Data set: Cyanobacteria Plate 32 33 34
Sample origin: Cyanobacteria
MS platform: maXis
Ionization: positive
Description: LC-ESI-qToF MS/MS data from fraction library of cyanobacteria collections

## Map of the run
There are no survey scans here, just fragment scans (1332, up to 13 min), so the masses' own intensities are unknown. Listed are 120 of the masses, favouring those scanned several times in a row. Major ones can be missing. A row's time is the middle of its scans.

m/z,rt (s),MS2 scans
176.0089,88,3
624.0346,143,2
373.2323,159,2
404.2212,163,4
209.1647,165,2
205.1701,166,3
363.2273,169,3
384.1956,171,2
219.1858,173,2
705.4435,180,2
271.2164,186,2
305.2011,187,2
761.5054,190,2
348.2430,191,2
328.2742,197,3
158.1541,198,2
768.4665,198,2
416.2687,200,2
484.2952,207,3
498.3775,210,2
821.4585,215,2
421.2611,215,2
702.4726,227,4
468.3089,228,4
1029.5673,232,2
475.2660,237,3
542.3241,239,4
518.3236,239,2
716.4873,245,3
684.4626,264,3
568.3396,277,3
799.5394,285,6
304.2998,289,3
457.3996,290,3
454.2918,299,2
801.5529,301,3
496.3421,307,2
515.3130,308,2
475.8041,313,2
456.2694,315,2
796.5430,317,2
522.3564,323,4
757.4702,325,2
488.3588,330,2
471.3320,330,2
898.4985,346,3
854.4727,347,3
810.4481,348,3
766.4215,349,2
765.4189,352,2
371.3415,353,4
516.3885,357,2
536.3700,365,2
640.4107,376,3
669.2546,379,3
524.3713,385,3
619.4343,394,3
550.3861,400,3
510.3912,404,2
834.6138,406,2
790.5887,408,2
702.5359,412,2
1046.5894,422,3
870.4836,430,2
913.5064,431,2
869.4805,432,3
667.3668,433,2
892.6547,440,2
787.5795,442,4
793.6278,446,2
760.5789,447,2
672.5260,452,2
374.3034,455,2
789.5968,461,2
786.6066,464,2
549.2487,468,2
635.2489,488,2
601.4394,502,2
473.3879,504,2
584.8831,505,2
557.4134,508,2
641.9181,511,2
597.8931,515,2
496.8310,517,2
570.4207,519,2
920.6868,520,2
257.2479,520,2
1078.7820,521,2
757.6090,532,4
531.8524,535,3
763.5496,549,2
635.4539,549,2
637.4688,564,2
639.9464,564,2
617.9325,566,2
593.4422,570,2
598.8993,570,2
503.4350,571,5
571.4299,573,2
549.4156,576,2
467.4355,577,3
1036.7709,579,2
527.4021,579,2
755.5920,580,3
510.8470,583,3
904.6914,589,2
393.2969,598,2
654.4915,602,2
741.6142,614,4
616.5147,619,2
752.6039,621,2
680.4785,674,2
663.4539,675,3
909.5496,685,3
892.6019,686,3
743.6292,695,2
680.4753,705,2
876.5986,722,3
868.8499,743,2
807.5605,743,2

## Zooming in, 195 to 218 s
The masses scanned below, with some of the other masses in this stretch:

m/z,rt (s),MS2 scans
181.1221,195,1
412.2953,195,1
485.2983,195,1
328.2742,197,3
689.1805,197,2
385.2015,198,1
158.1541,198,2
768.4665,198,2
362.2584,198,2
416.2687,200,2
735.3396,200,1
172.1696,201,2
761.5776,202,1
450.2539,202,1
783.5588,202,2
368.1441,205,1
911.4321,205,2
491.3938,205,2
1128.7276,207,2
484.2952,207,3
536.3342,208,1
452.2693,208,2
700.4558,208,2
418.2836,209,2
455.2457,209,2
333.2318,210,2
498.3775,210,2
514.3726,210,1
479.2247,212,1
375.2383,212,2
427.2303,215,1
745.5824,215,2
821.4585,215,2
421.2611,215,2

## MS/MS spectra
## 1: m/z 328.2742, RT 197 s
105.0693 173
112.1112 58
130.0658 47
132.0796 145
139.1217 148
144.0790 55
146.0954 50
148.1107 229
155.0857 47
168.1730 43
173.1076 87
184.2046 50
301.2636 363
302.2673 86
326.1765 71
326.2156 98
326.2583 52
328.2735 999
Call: Mass differences fit HCN to 301.2636. Fragments with one fitting formula: 173.1076 C11H13N2+, 155.0857 C12H11+, 130.0658 C9H8N+, 105.0693 C8H9+.

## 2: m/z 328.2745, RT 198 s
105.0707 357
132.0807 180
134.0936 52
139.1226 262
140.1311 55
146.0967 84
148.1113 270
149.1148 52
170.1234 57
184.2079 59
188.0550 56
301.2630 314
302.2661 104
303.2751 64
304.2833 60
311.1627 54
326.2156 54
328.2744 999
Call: Mass differences fit HCN to 301.2630. Fragments with one fitting formula: 146.0967 C10H12N+, 139.1226 C8H15N2+, 132.0807 C9H10N+.

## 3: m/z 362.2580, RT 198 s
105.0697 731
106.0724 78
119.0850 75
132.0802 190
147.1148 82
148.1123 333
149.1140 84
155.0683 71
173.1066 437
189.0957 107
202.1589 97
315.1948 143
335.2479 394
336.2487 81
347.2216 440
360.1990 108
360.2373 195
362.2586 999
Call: Ion formula probably C24H32N3+.
Annotated peaks: m/z 105.0697 C8H9+; m/z 119.0850 C9H11+; m/z 132.0802 C9H10N+; m/z 148.1123 C10H14N+; m/z 173.1066 C11H13N2+ (C13H19N lost); m/z 202.1589 C14H20N+ (C10H12N2 lost); m/z 335.2479 C23H31N2+ (HCN lost); m/z 362.2586 precursor

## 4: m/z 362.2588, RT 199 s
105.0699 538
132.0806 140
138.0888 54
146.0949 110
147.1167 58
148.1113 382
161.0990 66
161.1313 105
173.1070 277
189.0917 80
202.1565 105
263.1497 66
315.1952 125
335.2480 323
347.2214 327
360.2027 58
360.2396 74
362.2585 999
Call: Ion formula probably C24H32N3+.
Annotated peaks: m/z 105.0699 C8H9+; m/z 132.0806 C9H10N+; m/z 147.1167 C11H15+; m/z 148.1113 C10H14N+; m/z 173.1070 C11H13N2+ (C13H19N lost); m/z 335.2480 C23H31N2+ (HCN lost); m/z 362.2585 precursor

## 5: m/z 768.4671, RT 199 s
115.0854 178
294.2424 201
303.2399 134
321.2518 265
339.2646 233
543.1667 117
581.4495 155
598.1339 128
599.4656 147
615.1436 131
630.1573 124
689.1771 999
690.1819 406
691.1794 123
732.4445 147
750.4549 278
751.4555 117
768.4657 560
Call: Mass differences fit H2O to 750.4549, 2 H2O to 732.4445.

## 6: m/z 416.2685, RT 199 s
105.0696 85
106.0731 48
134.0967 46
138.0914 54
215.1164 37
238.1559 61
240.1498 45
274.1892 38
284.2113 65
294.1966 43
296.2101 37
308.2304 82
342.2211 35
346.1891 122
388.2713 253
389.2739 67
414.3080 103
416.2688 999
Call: Fragments with one fitting formula: 138.0914 C8H12NO+, 134.0967 C9H12N+, 105.0696 C8H9+.

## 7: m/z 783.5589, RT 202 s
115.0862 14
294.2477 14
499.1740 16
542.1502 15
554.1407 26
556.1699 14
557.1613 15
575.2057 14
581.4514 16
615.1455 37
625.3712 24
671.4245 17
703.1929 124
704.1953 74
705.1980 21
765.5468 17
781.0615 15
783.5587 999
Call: Ion formula probably C42H80NaO11+. This ion alone may not settle the call.

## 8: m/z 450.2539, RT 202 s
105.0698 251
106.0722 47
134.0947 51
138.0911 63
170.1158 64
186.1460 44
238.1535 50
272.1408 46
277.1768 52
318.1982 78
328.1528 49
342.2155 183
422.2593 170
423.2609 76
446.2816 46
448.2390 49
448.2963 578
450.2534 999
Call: Mass differences fit CO to 422.2593. Fragments with one fitting formula: 138.0911 C8H12NO+, 105.0698 C8H9+.

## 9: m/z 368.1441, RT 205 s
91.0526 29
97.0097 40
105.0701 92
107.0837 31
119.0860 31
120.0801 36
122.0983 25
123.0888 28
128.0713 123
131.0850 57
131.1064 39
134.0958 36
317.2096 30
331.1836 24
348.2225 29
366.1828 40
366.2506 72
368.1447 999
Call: Fragments with one fitting formula: 134.0958 C9H12N+, 131.0850 C10H11+, 128.0713 C6H10NO2+, 119.0860 C9H11+, 105.0701 C8H9+.

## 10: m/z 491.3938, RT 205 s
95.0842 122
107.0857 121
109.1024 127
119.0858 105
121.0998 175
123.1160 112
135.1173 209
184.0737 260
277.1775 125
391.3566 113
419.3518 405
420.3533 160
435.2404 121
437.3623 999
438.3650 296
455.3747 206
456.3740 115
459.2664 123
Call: Ion formula probably C27H55O7+.
Annotated peaks: m/z 107.0857 C8H11+; m/z 119.0858 C9H11+; m/z 123.1160 C9H15+; m/z 135.1173 C10H15+; m/z 391.3566 C26H47O2+; m/z 419.3518 C27H47O3+; m/z 437.3623 C27H49O4+ (3 H2O lost); m/z 455.3747 C27H51O5+ (2 H2O lost)

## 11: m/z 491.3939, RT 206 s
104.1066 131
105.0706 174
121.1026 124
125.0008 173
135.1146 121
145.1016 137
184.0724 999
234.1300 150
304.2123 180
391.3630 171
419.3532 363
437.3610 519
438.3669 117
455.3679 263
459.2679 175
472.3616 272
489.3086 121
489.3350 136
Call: Mass differences fit 3 H2O to 437.3610. Fragments with one fitting formula: 145.1016 C11H13+, 105.0706 C8H9+, 104.1066 C5H14NO+.

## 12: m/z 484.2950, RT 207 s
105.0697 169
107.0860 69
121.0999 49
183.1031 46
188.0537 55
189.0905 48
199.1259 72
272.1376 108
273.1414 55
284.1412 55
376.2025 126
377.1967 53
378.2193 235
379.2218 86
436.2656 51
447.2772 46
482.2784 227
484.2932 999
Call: Fragments with one fitting formula: 107.0860 C8H11+, 105.0697 C8H9+.

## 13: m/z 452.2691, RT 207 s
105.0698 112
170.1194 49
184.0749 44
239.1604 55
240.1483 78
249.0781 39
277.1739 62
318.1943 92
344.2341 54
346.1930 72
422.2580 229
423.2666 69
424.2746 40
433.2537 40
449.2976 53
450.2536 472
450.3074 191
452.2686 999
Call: Mass differences fit CH2O to 422.2580. Fragments with one fitting formula: 105.0698 C8H9+.

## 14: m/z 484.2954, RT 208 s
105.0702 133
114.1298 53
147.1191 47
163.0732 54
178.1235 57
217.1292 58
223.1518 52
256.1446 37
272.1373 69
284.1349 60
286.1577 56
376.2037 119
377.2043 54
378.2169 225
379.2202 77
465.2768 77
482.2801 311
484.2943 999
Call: Fragments with one fitting formula: 105.0702 C8H9+.

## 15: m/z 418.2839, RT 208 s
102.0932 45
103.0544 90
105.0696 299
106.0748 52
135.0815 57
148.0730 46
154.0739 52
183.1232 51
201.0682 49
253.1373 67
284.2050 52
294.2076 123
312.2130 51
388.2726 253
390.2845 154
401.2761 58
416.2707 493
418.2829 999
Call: Mass differences fit CH2O to 388.2726. Fragments with one fitting formula: 105.0696 C8H9+, 103.0544 C8H7+.

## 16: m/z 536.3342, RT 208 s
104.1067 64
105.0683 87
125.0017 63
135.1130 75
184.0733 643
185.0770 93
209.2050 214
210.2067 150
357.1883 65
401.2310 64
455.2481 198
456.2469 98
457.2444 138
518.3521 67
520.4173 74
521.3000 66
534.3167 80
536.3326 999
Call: Probably PC 18:1, C26H50NO8P, as [M+H]+.

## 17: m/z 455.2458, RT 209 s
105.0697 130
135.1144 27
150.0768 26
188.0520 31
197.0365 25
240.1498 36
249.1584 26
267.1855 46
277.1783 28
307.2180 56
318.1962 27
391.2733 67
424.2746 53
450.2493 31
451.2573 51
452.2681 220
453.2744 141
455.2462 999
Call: Fragments with one fitting formula: 105.0697 C8H9+.

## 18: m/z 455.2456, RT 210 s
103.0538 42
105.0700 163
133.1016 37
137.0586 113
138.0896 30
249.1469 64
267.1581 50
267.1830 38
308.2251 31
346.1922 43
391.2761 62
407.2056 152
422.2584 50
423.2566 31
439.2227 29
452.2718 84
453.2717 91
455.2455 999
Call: Fragments with one fitting formula: 133.1016 C10H13+, 105.0700 C8H9+, 103.0538 C8H7+.

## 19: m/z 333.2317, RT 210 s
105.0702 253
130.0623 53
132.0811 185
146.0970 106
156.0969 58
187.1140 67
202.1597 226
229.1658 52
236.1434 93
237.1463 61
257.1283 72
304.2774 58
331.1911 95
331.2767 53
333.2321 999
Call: Ion formula probably C23H29N2+. A better scan would help confirm this.
Annotated peaks: m/z 105.0702 C8H9+; m/z 132.0811 C9H10N+; m/z 146.0970 C10H12N+ (C13H17N lost); m/z 202.1597 C14H20N+ (C9H9N lost); m/z 236.1434 C17H18N+ (C6H11N lost); m/z 333.2321 precursor

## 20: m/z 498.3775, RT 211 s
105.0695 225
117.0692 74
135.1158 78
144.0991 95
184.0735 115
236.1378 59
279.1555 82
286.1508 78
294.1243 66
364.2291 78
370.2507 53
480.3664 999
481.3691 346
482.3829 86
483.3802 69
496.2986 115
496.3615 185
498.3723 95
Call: Mass differences fit H2O to 480.3664. Fragments with one fitting formula: 117.0692 C9H9+, 105.0695 C8H9+.

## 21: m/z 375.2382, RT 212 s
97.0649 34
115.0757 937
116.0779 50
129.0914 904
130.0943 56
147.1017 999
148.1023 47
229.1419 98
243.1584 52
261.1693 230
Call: Likely formula C19H34O7 ([M+H]+, ion C19H35O7+).
Annotated peaks: m/z 115.0757 C6H11O2+; m/z 129.0914 C7H13O2+; m/z 147.1017 C7H15O3+; m/z 243.1584 C13H23O4+ (C6H12O3 lost); m/z 261.1693 C13H25O5+ (C6H10O2 lost)

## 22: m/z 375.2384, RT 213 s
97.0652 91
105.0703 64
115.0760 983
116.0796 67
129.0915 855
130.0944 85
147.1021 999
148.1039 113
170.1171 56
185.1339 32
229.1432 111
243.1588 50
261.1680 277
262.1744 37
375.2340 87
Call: Likely formula C19H34O7 ([M+H]+, ion C19H35O7+).
Annotated peaks: m/z 97.0652 C6H9O+; m/z 105.0703 C8H9+; m/z 115.0760 C6H11O2+; m/z 129.0915 C7H13O2+; m/z 147.1021 C7H15O3+; m/z 229.1432 C12H21O4+ (C7H14O3 lost); m/z 243.1588 C13H23O4+ (C6H12O3 lost); m/z 375.2340 precursor

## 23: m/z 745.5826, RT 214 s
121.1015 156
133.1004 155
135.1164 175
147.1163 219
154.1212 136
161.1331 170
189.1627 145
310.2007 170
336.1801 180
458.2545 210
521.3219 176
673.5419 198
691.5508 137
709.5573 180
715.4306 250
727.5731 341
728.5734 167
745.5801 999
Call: Ion formula probably C42H81O10+.

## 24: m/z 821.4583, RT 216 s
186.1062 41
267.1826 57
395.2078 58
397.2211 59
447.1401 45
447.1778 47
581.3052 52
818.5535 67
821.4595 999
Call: Ion formula probably C42H66N6NaO7S+. This ion alone may not settle the call.
Annotated peaks: m/z 186.1062 C8H16N3S+; m/z 821.4595 precursor

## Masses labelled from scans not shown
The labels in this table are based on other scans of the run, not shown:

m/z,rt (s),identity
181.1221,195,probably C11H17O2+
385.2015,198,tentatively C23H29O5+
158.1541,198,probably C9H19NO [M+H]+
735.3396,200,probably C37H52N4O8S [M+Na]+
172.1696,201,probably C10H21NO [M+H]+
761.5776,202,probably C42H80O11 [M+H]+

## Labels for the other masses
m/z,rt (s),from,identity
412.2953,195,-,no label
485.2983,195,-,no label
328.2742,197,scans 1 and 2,no label
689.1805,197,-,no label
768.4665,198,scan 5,no label
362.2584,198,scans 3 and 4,tentatively C24H32N3+
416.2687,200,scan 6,no label
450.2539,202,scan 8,no label
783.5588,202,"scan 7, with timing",probably [M+Na]+ of the molecule that gives 761.5776 (C42H80O11)
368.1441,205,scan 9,no label
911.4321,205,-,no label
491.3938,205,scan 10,tentatively C27H55O7+
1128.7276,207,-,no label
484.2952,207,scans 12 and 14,no label
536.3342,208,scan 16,"likely PC 18:1, C26H50NO8P [M+H]+"
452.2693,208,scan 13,no label
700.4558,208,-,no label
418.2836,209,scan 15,no label
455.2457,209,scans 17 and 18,no label
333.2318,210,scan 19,tentatively C23H29N2+
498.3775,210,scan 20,no label
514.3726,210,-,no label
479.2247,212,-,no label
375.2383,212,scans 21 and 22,probably C19H34O7 [M+H]+
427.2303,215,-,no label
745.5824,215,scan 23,tentatively C42H81O10+
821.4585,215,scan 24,tentatively C42H66N6NaO7S+
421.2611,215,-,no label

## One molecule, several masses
- At 202 s, 2 masses probably come from one molecule, C42H80O11: 761.5776 [M+H]+ and 783.5588 [M+Na]+.